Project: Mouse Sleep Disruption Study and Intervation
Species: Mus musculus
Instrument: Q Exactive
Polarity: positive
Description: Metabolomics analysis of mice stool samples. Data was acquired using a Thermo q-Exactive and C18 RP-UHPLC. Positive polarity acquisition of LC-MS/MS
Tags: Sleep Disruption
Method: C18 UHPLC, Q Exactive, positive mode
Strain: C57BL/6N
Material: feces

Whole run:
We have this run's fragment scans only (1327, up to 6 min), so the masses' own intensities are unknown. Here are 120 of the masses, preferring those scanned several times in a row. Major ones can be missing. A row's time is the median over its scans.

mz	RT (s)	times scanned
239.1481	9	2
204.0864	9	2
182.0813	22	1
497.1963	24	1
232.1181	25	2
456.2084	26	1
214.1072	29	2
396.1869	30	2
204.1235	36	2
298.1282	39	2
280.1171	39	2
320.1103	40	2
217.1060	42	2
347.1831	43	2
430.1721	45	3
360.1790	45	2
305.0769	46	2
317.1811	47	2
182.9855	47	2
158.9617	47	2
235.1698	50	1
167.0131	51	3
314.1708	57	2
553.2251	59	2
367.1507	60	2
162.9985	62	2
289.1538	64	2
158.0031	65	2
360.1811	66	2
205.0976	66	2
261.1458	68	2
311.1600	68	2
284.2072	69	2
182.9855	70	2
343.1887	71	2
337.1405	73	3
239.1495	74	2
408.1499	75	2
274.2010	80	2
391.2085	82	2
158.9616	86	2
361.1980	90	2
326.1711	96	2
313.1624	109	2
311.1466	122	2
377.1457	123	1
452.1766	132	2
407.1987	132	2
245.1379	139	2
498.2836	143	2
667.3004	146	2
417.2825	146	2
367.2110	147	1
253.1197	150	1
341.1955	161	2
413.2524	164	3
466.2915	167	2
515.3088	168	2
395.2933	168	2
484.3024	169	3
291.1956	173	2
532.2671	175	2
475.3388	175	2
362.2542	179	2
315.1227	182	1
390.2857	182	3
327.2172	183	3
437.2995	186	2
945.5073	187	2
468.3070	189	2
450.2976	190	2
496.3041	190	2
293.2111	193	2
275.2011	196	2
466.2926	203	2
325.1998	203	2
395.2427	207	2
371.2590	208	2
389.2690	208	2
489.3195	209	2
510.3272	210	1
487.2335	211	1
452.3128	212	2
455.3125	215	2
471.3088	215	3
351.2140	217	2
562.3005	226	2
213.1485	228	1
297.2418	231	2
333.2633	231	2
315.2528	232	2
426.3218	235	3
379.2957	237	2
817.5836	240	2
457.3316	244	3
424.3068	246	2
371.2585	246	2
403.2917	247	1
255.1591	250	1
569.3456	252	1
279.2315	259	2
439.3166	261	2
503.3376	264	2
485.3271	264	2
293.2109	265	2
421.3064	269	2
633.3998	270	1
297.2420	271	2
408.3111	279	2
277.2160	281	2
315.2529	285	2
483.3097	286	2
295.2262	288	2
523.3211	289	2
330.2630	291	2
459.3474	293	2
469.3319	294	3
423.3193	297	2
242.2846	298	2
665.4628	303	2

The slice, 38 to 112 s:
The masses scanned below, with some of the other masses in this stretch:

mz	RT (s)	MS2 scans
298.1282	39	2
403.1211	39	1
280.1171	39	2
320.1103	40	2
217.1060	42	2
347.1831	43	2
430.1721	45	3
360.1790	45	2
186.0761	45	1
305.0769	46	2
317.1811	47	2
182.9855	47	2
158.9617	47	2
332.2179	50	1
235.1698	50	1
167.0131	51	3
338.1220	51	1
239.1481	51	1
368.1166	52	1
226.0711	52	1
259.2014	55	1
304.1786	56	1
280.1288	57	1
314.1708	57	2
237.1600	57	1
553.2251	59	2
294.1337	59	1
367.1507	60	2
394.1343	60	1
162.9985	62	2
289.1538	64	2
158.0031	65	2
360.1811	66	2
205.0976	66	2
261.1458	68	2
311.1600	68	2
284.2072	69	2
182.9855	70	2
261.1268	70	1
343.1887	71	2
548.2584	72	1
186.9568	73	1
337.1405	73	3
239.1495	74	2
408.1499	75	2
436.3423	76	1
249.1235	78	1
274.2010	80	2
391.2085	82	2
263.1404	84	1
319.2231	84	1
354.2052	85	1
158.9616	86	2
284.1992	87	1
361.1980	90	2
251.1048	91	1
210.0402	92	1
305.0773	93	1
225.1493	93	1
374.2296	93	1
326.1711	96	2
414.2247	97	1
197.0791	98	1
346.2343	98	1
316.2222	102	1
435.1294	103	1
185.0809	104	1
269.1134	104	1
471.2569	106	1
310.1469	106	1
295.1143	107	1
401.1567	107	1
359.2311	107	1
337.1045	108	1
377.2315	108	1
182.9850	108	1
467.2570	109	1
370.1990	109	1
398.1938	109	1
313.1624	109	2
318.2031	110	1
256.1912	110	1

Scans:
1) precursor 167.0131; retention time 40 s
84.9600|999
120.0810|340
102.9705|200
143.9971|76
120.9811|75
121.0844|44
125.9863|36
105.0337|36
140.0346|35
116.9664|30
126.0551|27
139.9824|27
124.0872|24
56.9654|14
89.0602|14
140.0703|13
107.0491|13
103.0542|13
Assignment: Reads as calcium adduct ion (CaC5H7N2O2+). Estimated probability 0.86.

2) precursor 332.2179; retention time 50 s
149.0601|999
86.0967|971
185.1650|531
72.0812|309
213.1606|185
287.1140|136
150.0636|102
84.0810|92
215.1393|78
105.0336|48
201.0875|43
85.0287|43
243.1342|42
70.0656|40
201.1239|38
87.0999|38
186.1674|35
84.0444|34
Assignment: Likely formula C15H29N3O5 ([M+H]+, ion C15H30N3O5+). Estimated probability 0.99.
Peaks:
- m/z 70.0656 C4H8N+
- m/z 72.0812 C4H10N+
- m/z 84.0810 C5H10N+
- m/z 85.0287 C4H5O2+
- m/z 86.0967 C5H12N+
- m/z 105.0336 C7H5O+
- m/z 149.0601 C9H9O2+
- m/z 185.1650 C10H21N2O+ (C5H9NO4 lost)
- m/z 201.0875 C8H13N2O4+ (C7H17NO lost)
- m/z 213.1606 C11H21N2O2+ (C4H9NO3 lost)
- m/z 215.1393 C10H19N2O3+ (C5H11NO2 lost)
- m/z 243.1342 C11H19N2O4+ (C4H11NO lost)

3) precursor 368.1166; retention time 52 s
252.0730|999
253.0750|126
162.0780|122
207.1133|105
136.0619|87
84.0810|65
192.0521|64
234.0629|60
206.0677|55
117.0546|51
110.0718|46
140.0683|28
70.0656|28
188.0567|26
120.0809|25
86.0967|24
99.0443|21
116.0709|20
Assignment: Likely formula C14H17N5O7 ([M+H]+, ion C14H18N5O7+). Estimated probability 0.98. Class: Purine nucleosides.
Chance of each structure for C14H17N5O7 [M+H]+:
- O=C(O)CC(Nc1ncnc2c1ncn2C1CC(O)C(CO)O1)C(=O)O (in silico) (0.21)
- none of these (0.79)
Peaks:
- m/z 84.0810 C5H10N+
- m/z 110.0718 C5H8N3+
- m/z 117.0546 C5H9O3+
- m/z 136.0619 C5H6N5+
- m/z 162.0780 C7H8N5+
- m/z 192.0521 C7H6N5O2+ (C7H12O5 lost)
- m/z 206.0677 C8H8N5O2+ (C6H10O5 lost)
- m/z 207.1133 C11H15N2O2+ (C3H3N3O5 lost)
- m/z 252.0730 C9H10N5O4+ (C5H8O3 lost)

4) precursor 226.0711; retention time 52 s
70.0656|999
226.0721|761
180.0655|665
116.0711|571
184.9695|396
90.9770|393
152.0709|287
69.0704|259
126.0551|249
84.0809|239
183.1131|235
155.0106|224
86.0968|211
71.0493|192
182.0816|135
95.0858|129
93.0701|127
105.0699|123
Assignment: Likely formula C10H11NO5 ([M+H]+, ion C10H12NO5+). Estimated probability 0.84. Class: Carboxylic acids and derivatives.
Peaks:
- m/z 69.0704 C5H9+ (C5H3NO5 lost)
- m/z 70.0656 C4H8N+ (C6H4O5 lost)
- m/z 71.0493 C4H7O+ (C6H5NO4 lost)
- m/z 93.0701 C7H9+ (C3H3NO5 lost)
- m/z 95.0858 C7H11+ (C3HNO5 lost)
- m/z 105.0699 C8H9+ (C2H3NO5 lost)
- m/z 126.0551 C6H8NO2+ (C4H4O3 lost)
- m/z 152.0709 C8H10NO2+ (C2H2O3 lost)
- m/z 180.0655 C9H10NO3+ (CH2O2 lost)
- m/z 182.0816 C9H12NO3+ (CO2 lost)
- m/z 226.0721 C10H12NO5+ precursor

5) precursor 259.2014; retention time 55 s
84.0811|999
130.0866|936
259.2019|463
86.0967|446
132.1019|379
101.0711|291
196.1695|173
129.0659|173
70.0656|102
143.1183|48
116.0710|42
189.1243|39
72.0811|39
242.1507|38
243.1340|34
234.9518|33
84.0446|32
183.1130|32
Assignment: Likely formula C13H26N2O3 ([M+H]+, ion C13H27N2O3+). Estimated probability 0.95. Class: Carboxylic acids and derivatives.
Peaks:
- m/z 70.0656 C4H8N+ (C9H19NO3 lost)
- m/z 84.0811 C5H10N+ (C8H17NO3 lost)
- m/z 86.0967 C5H12N+ (C8H15NO3 lost)
- m/z 101.0711 C4H9N2O+ (C9H18O2 lost)
- m/z 116.0710 C5H10NO2+ (C8H17NO lost)
- m/z 129.0659 C5H9N2O2+ (C8H18O lost)
- m/z 130.0866 C6H12NO2+ (C7H15NO lost)
- m/z 132.1019 C6H14NO2+ (C7H13NO lost)
- m/z 143.1183 C7H15N2O+ (C6H12O2 lost)
- m/z 196.1695 C12H22NO+ (CH5NO2 lost)
- m/z 259.2019 C13H27N2O3+ precursor

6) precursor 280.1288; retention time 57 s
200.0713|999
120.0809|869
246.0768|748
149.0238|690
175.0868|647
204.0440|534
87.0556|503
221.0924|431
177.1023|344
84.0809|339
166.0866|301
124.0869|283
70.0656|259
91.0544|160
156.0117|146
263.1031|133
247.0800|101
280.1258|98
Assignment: [M+H]+ of C13H17N3O4. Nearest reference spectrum asparaginyl-phenylalanine, NC(=O)CC(N)C(=O)NC(Cc1ccccc1)C(=O)O; the fit is partial, so an isomer is as likely. Compound class: Organic acids and derivatives > Carboxylic acids and derivatives.
Peaks:
- m/z 70.0656 C4H8N+
- m/z 84.0809 C5H10N+ (C8H8N2O4 lost)
- m/z 87.0556 C3H7N2O+ (C10H11NO3 lost)
- m/z 91.0544 C7H7+ (C6H11N3O4 lost)
- m/z 120.0809 C8H10N+ (C5H8N2O4 lost)
- m/z 149.0238 C8H5O3+ (C5H13N3O lost)
- m/z 166.0866 C9H12NO2+ (C4H6N2O2 lost)
- m/z 175.0868 C10H11N2O+ (C3H7NO3 lost)
- m/z 177.1023 C10H13N2O+ (C3H5NO3 lost)
- m/z 200.0713 C12H10NO2+
- m/z 221.0924 C11H13N2O3+ (C2H5NO lost)
- m/z 263.1031 C13H15N2O4+ (NH3 lost)

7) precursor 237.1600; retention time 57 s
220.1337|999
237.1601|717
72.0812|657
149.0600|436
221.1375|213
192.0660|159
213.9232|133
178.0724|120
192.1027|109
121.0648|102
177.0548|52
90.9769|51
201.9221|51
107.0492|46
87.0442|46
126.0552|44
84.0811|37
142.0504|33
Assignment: Likely formula C13H20N2O2 ([M+H]+, ion C13H21N2O2+). Estimated probability 0.95.
Chance of each structure for C13H20N2O2 [M+H]+:
- N-(4-aminobutyl)-3-(4-hydroxyphenyl)propanimidic acid, NCCCCNC(=O)CCc1ccc(O)cc1 (0.25)
- NCCCCNC(=O)CCc1cccc(O)c1 (in silico) (0.10)
- N-(4-aminobutyl)-3-(2-hydroxyphenyl)propanamide, NCCCCNC(=O)CCc1ccccc1O (0.08)
- none of these (0.57)
Peaks:
- m/z 72.0812 C4H10N+ (C9H11NO2 lost)
- m/z 87.0442 C4H7O2+ (C9H14N2 lost)
- m/z 107.0492 C7H7O+ (C6H14N2O lost)
- m/z 121.0648 C8H9O+ (C5H12N2O lost)
- m/z 126.0552 C6H8NO2+ (C7H13N lost)
- m/z 149.0600 C9H9O2+ (C4H12N2 lost)
- m/z 192.1027 C11H14NO2+ (C2H7N lost)
- m/z 220.1337 C13H18NO2+ (NH3 lost)
- m/z 237.1601 C13H21N2O2+ precursor

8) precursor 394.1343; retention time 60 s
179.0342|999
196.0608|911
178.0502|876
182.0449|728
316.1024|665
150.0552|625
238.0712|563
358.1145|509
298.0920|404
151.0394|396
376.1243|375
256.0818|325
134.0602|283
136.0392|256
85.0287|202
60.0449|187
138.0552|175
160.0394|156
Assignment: Composition C15H24NO11+; not identified further. Estimated probability 1.00.
Peaks:
- m/z 60.0449 C2H6NO+
- m/z 85.0287 C4H5O2+
- m/z 134.0602 C8H8NO+
- m/z 136.0392 C7H6NO2+
- m/z 138.0552 C7H8NO2+
- m/z 150.0552 C8H8NO2+
- m/z 151.0394 C8H7O3+
- m/z 160.0394 C9H6NO2+
- m/z 178.0502 C9H8NO3+
- m/z 179.0342 C9H7O4+
- m/z 182.0449 C8H8NO4+
- m/z 196.0608 C9H10NO4+ (C6H14O7 lost)
- m/z 256.0818 C11H14NO6+ (C4H10O5 lost)
- m/z 298.0920 C13H16NO7+
- m/z 316.1024 C13H18NO8+ (C2H6O3 lost)
- m/z 358.1145 C15H20NO9+ (2 H2O lost)
- m/z 376.1243 C15H22NO10+ (H2O lost)

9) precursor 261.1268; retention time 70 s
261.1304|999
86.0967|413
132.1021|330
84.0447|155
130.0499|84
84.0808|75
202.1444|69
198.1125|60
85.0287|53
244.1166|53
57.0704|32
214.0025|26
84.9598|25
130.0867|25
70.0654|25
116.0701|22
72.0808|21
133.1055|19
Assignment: Ranked ion formulas (unconfirmed): C11H21N2O3S+, score 0.73. The first would be C11H20N2O3S as [M+H]+. Assuming C11H21N2O3S+: fragments: 202.1444 C10H20NO3+, 198.1125 C10H16NO3+, 132.1021 C6H14NO2+, 130.0867 C6H12NO2+, 130.0499 C5H8NO3+, 116.0701 C5H10NO2+, 86.0967 C5H12N+, 85.0287 C4H5O2+, 84.0808 C5H10N+, 84.0447 C4H6NO+, 72.0808 C4H10N+, 70.0654 C4H8N+, 57.0704 C4H9+.

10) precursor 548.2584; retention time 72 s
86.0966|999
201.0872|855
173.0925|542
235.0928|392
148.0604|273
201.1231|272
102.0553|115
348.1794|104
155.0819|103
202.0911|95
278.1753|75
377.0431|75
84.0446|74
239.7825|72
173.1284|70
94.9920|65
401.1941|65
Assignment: Likely formula C22H37N5O11 ([M+H]+, ion C22H38N5O11+). Estimated probability 0.98. Class: Polypeptides.
Peaks:
- m/z 84.0446 C4H6NO+
- m/z 86.0966 C5H12N+
- m/z 102.0553 C4H8NO2+
- m/z 148.0604 C5H10NO4+
- m/z 155.0819 C7H11N2O2+
- m/z 173.0925 C7H13N2O3+
- m/z 173.1284 C8H17N2O2+
- m/z 201.0872 C8H13N2O4+
- m/z 201.1231 C9H17N2O3+
- m/z 235.0928 C8H15N2O6+
- m/z 278.1753 C16H24NO3+
- m/z 401.1941 C18H29N2O8+ (C4H9N3O3 lost)

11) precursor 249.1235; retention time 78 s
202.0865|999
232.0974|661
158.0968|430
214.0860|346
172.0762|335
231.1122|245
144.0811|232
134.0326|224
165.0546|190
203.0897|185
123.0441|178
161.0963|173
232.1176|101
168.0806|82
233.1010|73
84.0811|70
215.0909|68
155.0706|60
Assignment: Composition C13H17N2O3+; not identified further. Estimated probability 0.99.
Peaks:
- m/z 84.0811 C5H10N+ (C8H7NO3 lost)
- m/z 123.0441 C7H7O2+ (C6H10N2O lost)
- m/z 144.0811 C10H10N+ (C3H7NO3 lost)
- m/z 155.0706 C8H11O3+ (C5H6N2 lost)
- m/z 158.0968 C11H12N+ (C2H5NO3 lost)
- m/z 161.0963 C11H13O+ (C2H4N2O2 lost)
- m/z 165.0546 C9H9O3+ (C4H8N2 lost)
- m/z 168.0806 C12H10N+
- m/z 172.0762 C11H10NO+ (C2H7NO2 lost)
- m/z 202.0865 C12H12NO2+ (CH5NO lost)
- m/z 214.0860 C13H12NO2+ (H2O + NH3 lost)
- m/z 231.1122 C13H15N2O2+ (H2O lost)
- m/z 232.0974 C13H14NO3+ (NH3 lost)

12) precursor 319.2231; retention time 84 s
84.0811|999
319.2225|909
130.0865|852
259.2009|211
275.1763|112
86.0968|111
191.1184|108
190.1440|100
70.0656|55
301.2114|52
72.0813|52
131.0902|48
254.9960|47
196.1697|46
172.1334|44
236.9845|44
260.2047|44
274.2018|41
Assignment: Likely formula C15H30N2O5 ([M+H]+, ion C15H31N2O5+). Estimated probability 0.99. Class: Carboxylic acids and derivatives.
Peaks:
- m/z 70.0656 C4H8N+
- m/z 72.0813 C4H10N+
- m/z 84.0811 C5H10N+
- m/z 86.0968 C5H12N+
- m/z 130.0865 C6H12NO2+ (C9H19NO3 lost)
- m/z 172.1334 C9H18NO2+ (C6H13NO3 lost)
- m/z 190.1440 C9H20NO3+ (C6H11NO2 lost)
- m/z 196.1697 C12H22NO+ (C3H9NO4 lost)
- m/z 259.2009 C13H27N2O3+ (C2H4O2 lost)
- m/z 274.2018 C14H28NO4+ (CH3NO lost)
- m/z 301.2114 C15H29N2O4+ (H2O lost)
- m/z 319.2225 C15H31N2O5+ precursor

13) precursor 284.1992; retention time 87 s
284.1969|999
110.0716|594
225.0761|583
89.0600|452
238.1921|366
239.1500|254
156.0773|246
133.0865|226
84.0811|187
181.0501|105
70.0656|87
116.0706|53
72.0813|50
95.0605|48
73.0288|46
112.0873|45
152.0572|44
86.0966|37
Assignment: Likely formula C14H25N3O3 ([M+H]+, ion C14H26N3O3+). Estimated probability 0.71.
Peaks:
- m/z 70.0656 C4H8N+
- m/z 72.0813 C4H10N+
- m/z 73.0288 C3H5O2+
- m/z 84.0811 C5H10N+
- m/z 86.0966 C5H12N+ (C9H14N2O3 lost)
- m/z 95.0605 C5H7N2+ (C9H19NO3 lost)
- m/z 110.0716 C5H8N3+ (C9H18O3 lost)
- m/z 112.0873 C5H10N3+ (C9H16O3 lost)
- m/z 116.0706 C5H10NO2+ (C9H16N2O lost)
- m/z 156.0773 C6H10N3O2+ (C8H16O lost)
- m/z 238.1921 C13H24N3O+ (CH2O2 lost)
- m/z 239.1500 C13H21NO3+•
- m/z 284.1969 C14H26N3O3+ precursor

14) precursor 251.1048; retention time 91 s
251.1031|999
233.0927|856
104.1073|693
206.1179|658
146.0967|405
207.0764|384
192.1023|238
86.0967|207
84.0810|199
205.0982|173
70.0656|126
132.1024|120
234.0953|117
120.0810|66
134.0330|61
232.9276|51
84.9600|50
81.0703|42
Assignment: Composition C12H15N2O4+; not identified further. Estimated probability 0.96.
Peaks:
- m/z 70.0656 C4H8N+ (C8H7NO4 lost)
- m/z 81.0703 C6H9+ (C6H6N2O4 lost)
- m/z 84.0810 C5H10N+ (C7H5NO4 lost)
- m/z 120.0810 C8H10N+ (C4H5NO4 lost)
- m/z 146.0967 C10H12N+ (C2H3NO4 lost)
- m/z 192.1023 C11H14NO2+ (CHNO2 lost)
- m/z 205.0982 C11H13N2O2+ (CH2O2 lost)
- m/z 207.0764 C10H11N2O3+ (C2H4O lost)
- m/z 233.0927 C12H13N2O3+ (H2O lost)
- m/z 251.1031 C12H15N2O4+ precursor

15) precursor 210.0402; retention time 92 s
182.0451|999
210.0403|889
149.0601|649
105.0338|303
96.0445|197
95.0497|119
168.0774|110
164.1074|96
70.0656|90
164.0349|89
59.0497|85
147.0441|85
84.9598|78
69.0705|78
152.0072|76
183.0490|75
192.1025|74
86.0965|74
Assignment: Best ion formula, uncertain: C9H8NO5+. Estimated probability 0.55.
Peaks:
- m/z 95.0497 C6H7O+ (C3HNO4 lost)
- m/z 96.0445 C5H6NO+ (C4H2O4 lost)
- m/z 105.0338 C7H5O+ (C2H3NO4 lost)
- m/z 164.0349 C8H6NO3+ (CH2O2 lost)
- m/z 182.0451 C8H8NO4+ (CO lost)
- m/z 210.0403 C9H8NO5+ precursor

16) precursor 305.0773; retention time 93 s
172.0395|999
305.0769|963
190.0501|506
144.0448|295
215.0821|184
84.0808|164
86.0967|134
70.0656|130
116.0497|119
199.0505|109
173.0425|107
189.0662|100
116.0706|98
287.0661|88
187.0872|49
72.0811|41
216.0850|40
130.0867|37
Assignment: Likely formula C14H12N2O6 ([M+H]+, ion C14H13N2O6+). Estimated probability 0.99. Class: Carboxylic acids and derivatives.
Peaks:
- m/z 70.0656 C4H8N+
- m/z 116.0497 C8H6N+ (C6H7NO6 lost)
- m/z 144.0448 C9H6NO+ (C5H7NO5 lost)
- m/z 172.0395 C10H6NO2+ (C4H7NO4 lost)
- m/z 187.0872 C11H11N2O+ (C3H2O5 lost)
- m/z 189.0662 C10H9N2O2+ (C4H4O4 lost)
- m/z 190.0501 C10H8NO3+ (C4H5NO3 lost)
- m/z 199.0505 C11H7N2O2+ (C3H6O4 lost)
- m/z 215.0821 C12H11N2O2+ (C2H2O4 lost)
- m/z 287.0661 C14H11N2O5+ (H2O lost)
- m/z 305.0769 C14H13N2O6+ precursor

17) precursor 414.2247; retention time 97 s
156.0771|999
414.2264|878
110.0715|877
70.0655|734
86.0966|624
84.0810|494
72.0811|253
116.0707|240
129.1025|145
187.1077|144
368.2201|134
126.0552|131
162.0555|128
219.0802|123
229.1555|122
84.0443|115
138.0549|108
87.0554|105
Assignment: Ranked ion formulas (unconfirmed): C19H32N3O7+, score 0.76. The first would be C19H31N3O7 as [M+H]+. Assuming C19H32N3O7+: fragments: 368.2201 C18H30N3O5+, 229.1555 C11H21N2O3+, 219.0802 C16H11O+, 187.1077 C8H15N2O3+, 162.0555 C9H8NO2+, 156.0771 C6H10N3O2+, 138.0549 C7H8NO2+, 129.1025 C6H13N2O+, 126.0552 C6H8NO2+, 116.0707 C5H10NO2+, 110.0715 C5H8N3+, 87.0554 C3H7N2O+, 86.0966 C5H12N+, 84.0810 C5H10N+, 84.0443 C4H6NO+, 72.0811 C4H10N+, 70.0655 C4H8N+. Losses from the precursor: CH2O2 to 368.2201.

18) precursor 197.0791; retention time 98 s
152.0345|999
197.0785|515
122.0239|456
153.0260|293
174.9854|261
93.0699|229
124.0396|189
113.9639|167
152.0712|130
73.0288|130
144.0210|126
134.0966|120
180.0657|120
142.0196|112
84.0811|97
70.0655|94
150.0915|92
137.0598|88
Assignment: Best ion formula, uncertain: C8H14NaO4+. This spectrum alone may not be enough to confirm it. Some main peaks are unassigned, so the spectrum may be mixed.

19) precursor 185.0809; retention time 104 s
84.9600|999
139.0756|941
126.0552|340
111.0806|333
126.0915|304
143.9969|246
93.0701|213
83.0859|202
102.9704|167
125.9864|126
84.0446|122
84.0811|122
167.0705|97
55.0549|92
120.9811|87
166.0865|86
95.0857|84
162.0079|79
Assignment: Losses from the precursor: CH2O2 to 139.0756, C2H2O3 to 111.0806. Small ions: 95.0857 C7H11+, 93.0701 C7H9+, 83.0859 C6H11+, 55.0549 C4H7+.

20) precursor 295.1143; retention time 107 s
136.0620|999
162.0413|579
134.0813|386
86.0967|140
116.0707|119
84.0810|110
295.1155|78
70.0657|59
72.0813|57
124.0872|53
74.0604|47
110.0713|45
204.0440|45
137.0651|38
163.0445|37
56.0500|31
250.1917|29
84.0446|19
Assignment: Likely formula C11H14N6O4 ([M+H]+, ion C11H15N6O4+). Estimated probability 0.97.
Chance of each structure for C11H14N6O4 [M+H]+:
- COC(=O)C(NC(=O)Nc1ncnc2nc[nH]c12)C(C)O (in silico) (0.21)
- none of these (0.79)
Peaks:
- m/z 70.0657 C4H8N+
- m/z 72.0813 C4H10N+
- m/z 74.0604 C3H8NO+
- m/z 84.0810 C5H10N+
- m/z 86.0967 C5H12N+
- m/z 110.0713 C5H8N3+ (C6H7N3O4 lost)
- m/z 116.0707 C5H10NO2+ (C6H5N5O2 lost)
- m/z 124.0872 C6H10N3+ (C5H5N3O4 lost)
- m/z 134.0813 C5H12NO3+ (C6H3N5O lost)
- m/z 136.0620 C5H6N5+ (C6H9NO4 lost)
- m/z 162.0413 C6H4N5O+ (C5H11NO3 lost)
- m/z 295.1155 C11H15N6O4+ precursor

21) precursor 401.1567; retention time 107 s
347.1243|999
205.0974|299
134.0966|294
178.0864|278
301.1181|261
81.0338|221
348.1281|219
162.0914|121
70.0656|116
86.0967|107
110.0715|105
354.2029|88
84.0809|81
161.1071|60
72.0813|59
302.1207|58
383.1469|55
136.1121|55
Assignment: Ranked ion formulas (unconfirmed): C17H25N2O9+, score 0.50. The first would be C17H24N2O9 as [M+H]+. Assuming C17H25N2O9+: fragments: 383.1469 C17H23N2O8+, 347.1243 C17H19N2O6+, 301.1181 C16H17N2O4+, 205.0974 C11H13N2O2+, 178.0864 C10H12NO2+, 162.0914 C10H12NO+, 161.1071 C10H13N2+, 136.1121 C9H14N+, 134.0966 C9H12N+, 86.0967 C5H12N+, 84.0809 C5H10N+, 81.0338 C5H5O+, 72.0813 C4H10N+, 70.0656 C4H8N+. Losses from the precursor: 3 H2O to 347.1243.

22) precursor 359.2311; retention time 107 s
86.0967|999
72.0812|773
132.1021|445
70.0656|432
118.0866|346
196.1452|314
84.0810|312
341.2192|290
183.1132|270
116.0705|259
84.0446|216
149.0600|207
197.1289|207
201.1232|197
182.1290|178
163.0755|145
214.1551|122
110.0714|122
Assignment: [M+H]+ of C16H30N4O5; a weak lead is Gln-Val-Leu, CC(C)CC(NC(=O)C(NC(=O)C(N)CCC(N)=O)C(C)C)C(=O)O or something close to it. Estimated probability 0.51.
Chance of each structure for C16H30N4O5 [M+H]+:
- Gln-Val-Leu, CC(C)CC(NC(=O)C(NC(=O)C(N)CCC(N)=O)C(C)C)C(=O)O (0.17)
- Gln-Val-Ile, CCC(C)C(NC(=O)C(NC(=O)C(N)CCC(N)=O)C(C)C)C(=O)O (0.10)
- Gln-Leu-Val, CC(C)CC(NC(=O)C(N)CCC(N)=O)C(=O)NC(C(=O)O)C(C)C (0.05)
- none of these (0.68)
Peaks:
- m/z 70.0656 C4H8N+
- m/z 72.0812 C4H10N+
- m/z 84.0446 C4H6NO+
- m/z 84.0810 C5H10N+
- m/z 86.0967 C5H12N+
- m/z 110.0714 C5H8N3+
- m/z 116.0705 C5H10NO2+
- m/z 118.0866 C5H12NO2+
- m/z 132.1021 C6H14NO2+
- m/z 149.0600 C9H9O2+
- m/z 163.0755 C10H11O2+
- m/z 182.1290 C9H16N3O+ (C7H15NO4 lost)
- m/z 183.1132 C9H15N2O2+ (C7H16N2O3 lost)
- m/z 196.1452 C10H18N3O+ (C6H13NO4 lost)
- m/z 197.1289 C10H17N2O2+ (C6H14N2O3 lost)
- m/z 201.1232 C9H17N2O3+ (C7H14N2O2 lost)
- m/z 214.1551 C10H20N3O2+ (C6H11NO3 lost)
- m/z 341.2192 C16H29N4O4+ (H2O lost)

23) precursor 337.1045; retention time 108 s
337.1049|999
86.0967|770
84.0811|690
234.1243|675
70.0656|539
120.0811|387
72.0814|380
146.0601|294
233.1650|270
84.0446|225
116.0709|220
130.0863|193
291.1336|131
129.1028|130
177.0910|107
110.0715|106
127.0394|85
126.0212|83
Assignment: Small ions: 120.0811 C8H10N+, 116.0709 C5H10NO2+, 86.0967 C5H12N+, 84.0811 C5H10N+, 84.0446 C4H6NO+, 72.0814 C4H10N+, 70.0656 C4H8N+. Possible markers: 120.0811 (phenylalanine immonium), 86.0967 (leucine or isoleucine immonium), 84.0811 (lysine or pipecolate immonium).

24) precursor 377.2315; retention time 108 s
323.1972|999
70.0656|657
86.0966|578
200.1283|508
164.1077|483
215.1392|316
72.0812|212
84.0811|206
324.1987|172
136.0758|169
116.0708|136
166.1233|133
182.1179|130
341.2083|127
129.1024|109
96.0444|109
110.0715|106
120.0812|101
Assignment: Likely formula C17H32N2O7 ([M+H]+, ion C17H33N2O7+). Estimated probability 0.87.
Peaks:
- m/z 70.0656 C4H8N+
- m/z 72.0812 C4H10N+
- m/z 84.0811 C5H10N+
- m/z 86.0966 C5H12N+
- m/z 96.0444 C5H6NO+
- m/z 116.0708 C5H10NO2+
- m/z 120.0812 C8H10N+
- m/z 129.1024 C6H13N2O+
- m/z 136.0758 C8H10NO+
- m/z 164.1077 C10H14NO+
- m/z 166.1233 C10H16NO+
- m/z 182.1179 C10H16NO2+ (C7H17NO5 lost)
- m/z 200.1283 C10H18NO3+ (C7H15NO4 lost)
- m/z 215.1392 C10H19N2O3+ (C7H14O4 lost)
- m/z 323.1972 C17H27N2O4+ (3 H2O lost)
- m/z 341.2083 C17H29N2O5+ (2 H2O lost)

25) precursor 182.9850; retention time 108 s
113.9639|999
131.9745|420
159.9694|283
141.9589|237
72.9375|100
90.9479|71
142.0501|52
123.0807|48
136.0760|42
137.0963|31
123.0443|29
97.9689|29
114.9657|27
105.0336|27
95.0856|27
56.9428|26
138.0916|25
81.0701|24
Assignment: Reads as inorganic or metal-containing ion. Estimated probability 0.80.

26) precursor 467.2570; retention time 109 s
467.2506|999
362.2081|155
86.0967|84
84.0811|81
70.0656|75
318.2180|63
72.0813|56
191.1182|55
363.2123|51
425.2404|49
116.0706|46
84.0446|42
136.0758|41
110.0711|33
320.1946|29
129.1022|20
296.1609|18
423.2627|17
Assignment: Small ions: 116.0706 C5H10NO2+, 86.0967 C5H12N+, 84.0811 C5H10N+, 84.0446 C4H6NO+, 72.0813 C4H10N+, 70.0656 C4H8N+. Possible markers: 86.0967 (leucine or isoleucine immonium), 84.0811 (lysine or pipecolate immonium), 84.0446 (glutamate or glutamine fragment).

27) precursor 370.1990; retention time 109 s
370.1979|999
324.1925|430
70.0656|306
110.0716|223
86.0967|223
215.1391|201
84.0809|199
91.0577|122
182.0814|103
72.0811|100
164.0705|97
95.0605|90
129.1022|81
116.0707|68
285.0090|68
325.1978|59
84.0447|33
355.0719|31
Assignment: Best ion formula, uncertain: C17H28N3O6+. This ion alone may not settle the call. Estimated probability 0.55.
Peaks:
- m/z 70.0656 C4H8N+
- m/z 72.0811 C4H10N+
- m/z 84.0447 C4H6NO+
- m/z 84.0809 C5H10N+
- m/z 86.0967 C5H12N+
- m/z 95.0605 C5H7N2+
- m/z 110.0716 C5H8N3+
- m/z 116.0707 C5H10NO2+
- m/z 129.1022 C6H13N2O+
- m/z 164.0705 C9H10NO2+
- m/z 182.0814 C9H12NO3+ (C8H16N2O3 lost)
- m/z 215.1391 C10H19N2O3+ (C7H9NO3 lost)
- m/z 324.1925 C16H26N3O4+ (CH2O2 lost)
- m/z 370.1979 C17H28N3O6+ precursor

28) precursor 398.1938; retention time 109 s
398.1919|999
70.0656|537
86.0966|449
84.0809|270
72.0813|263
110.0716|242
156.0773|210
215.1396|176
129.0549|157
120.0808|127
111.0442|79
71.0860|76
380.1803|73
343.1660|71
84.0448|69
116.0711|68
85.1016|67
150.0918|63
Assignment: Best ion formula, uncertain: C18H28N3O7+. Estimated probability 0.74.
Peaks:
- m/z 70.0656 C4H8N+
- m/z 71.0860 C5H11+
- m/z 72.0813 C4H10N+
- m/z 84.0448 C4H6NO+
- m/z 84.0809 C5H10N+
- m/z 85.1016 C6H13+
- m/z 86.0966 C5H12N+
- m/z 110.0716 C5H8N3+
- m/z 111.0442 C6H7O2+
- m/z 116.0711 C5H10NO2+
- m/z 120.0808 C8H10N+
- m/z 129.0549 C6H9O3+
- m/z 150.0918 C9H12NO+
- m/z 156.0773 C6H10N3O2+
- m/z 215.1396 C10H19N2O3+ (C8H9NO4 lost)
- m/z 380.1803 C18H26N3O6+ (H2O lost)
- m/z 398.1919 C18H28N3O7+ precursor

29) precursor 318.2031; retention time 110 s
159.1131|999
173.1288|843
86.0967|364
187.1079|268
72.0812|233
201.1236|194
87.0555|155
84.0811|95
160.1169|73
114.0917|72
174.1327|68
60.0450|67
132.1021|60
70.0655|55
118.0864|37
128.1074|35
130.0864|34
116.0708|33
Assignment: Likely formula C14H27N3O5 ([M+H]+, ion C14H28N3O5+). Estimated probability 0.99. Class: Carboxylic acids and derivatives.
Chance of each structure for C14H27N3O5 [M+H]+:
- Ser-Val-Ile, CCC(C)C(NC(=O)C(NC(=O)C(N)CO)C(C)C)C(=O)O (0.20)
- Ser-Val-Leu, CC(C)CC(NC(=O)C(NC(=O)C(N)CO)C(C)C)C(=O)O (0.15)
- Ser-Leu-Val, CC(C)CC(NC(=O)C(N)CO)C(=O)NC(C(=O)O)C(C)C (0.07)
- none of these (0.58)
Peaks:
- m/z 60.0450 C2H6NO+
- m/z 70.0655 C4H8N+
- m/z 72.0812 C4H10N+
- m/z 84.0811 C5H10N+
- m/z 86.0967 C5H12N+
- m/z 87.0555 C3H7N2O+
- m/z 114.0917 C6H12NO+
- m/z 132.1021 C6H14NO2+ (C8H14N2O3 lost)
- m/z 159.1131 C7H15N2O2+ (C7H13NO3 lost)
- m/z 173.1288 C8H17N2O2+ (C6H11NO3 lost)
- m/z 187.1079 C8H15N2O3+ (C6H13NO2 lost)
- m/z 201.1236 C9H17N2O3+ (C5H11NO2 lost)

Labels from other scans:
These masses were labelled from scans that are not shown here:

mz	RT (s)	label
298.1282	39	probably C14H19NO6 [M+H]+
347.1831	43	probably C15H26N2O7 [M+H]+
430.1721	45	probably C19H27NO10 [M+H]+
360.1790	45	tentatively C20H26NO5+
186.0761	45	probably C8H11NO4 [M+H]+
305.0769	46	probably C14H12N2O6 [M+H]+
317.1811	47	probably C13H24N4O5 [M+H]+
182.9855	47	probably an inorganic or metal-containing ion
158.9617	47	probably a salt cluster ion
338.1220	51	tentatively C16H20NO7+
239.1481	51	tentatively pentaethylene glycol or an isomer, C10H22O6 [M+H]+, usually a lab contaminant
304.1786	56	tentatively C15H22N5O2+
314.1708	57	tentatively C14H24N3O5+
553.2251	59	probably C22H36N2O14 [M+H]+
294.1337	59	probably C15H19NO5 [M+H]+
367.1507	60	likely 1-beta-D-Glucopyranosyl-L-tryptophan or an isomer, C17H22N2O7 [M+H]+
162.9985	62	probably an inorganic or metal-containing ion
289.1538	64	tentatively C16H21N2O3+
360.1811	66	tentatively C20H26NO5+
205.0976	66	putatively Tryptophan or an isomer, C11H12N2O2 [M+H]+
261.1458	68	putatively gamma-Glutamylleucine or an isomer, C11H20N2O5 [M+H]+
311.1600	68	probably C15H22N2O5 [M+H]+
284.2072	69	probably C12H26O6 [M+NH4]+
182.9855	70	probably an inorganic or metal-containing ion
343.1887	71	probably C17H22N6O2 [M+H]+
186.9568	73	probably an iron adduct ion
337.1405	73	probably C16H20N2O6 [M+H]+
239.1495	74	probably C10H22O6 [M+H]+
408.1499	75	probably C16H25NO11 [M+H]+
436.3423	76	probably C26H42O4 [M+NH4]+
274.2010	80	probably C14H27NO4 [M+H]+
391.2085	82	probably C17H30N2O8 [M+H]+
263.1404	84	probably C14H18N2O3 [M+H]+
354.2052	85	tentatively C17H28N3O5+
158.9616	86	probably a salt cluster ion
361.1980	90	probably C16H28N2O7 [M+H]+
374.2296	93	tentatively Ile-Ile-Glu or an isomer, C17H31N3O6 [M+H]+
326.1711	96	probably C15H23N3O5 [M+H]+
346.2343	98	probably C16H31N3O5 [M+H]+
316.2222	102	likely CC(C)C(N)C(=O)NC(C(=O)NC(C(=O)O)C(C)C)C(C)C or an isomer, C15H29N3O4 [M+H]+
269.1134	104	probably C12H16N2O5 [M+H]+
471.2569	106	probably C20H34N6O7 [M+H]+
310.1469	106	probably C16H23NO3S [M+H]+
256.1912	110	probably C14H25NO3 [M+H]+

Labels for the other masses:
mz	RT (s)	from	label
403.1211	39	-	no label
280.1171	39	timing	probably [M+H-H2O]+ of the molecule that gives 298.1282 (C14H19NO6)
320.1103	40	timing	probably [M+Na]+ of the molecule that gives 298.1282 (C14H19NO6)
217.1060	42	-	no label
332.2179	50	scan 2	probably C15H29N3O5 [M+H]+
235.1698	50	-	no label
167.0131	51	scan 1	probably a calcium adduct ion
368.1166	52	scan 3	probably C14H17N5O7 [M+H]+
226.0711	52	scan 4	probably C10H11NO5 [M+H]+
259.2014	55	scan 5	probably C13H26N2O3 [M+H]+
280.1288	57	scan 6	tentatively asparaginyl-phenylalanine or an isomer, C13H17N3O4 [M+H]+
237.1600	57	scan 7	probably C13H20N2O2 [M+H]+
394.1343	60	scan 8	C15H24NO11+
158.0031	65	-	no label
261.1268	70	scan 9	no label
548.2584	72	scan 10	probably C22H37N5O11 [M+H]+
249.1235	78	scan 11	C13H17N2O3+
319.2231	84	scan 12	probably C15H30N2O5 [M+H]+
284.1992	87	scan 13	probably C14H25N3O3 [M+H]+
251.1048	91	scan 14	C12H15N2O4+
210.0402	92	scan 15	tentatively C9H8NO5+
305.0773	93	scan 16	probably C14H12N2O6 [M+H]+
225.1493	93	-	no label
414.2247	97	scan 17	no label
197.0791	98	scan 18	tentatively C8H14NaO4+ (the spectrum may be mixed)
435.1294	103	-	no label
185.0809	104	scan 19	no label
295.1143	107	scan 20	probably C11H14N6O4 [M+H]+
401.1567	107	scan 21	no label
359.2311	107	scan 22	tentatively Gln-Val-Leu or an isomer, C16H30N4O5 [M+H]+
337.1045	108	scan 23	no label
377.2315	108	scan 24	probably C17H32N2O7 [M+H]+
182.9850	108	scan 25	probably an inorganic or metal-containing ion
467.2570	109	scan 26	no label
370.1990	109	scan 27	tentatively C17H28N3O6+
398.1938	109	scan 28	tentatively C18H28N3O7+
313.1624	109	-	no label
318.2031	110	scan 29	probably C14H27N3O5 [M+H]+

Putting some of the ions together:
- At 39 s, 3 masses probably come from one molecule, C14H19NO6: 298.1282 [M+H]+, 320.1103 [M+Na]+ and 280.1171 [M+H-H2O]+.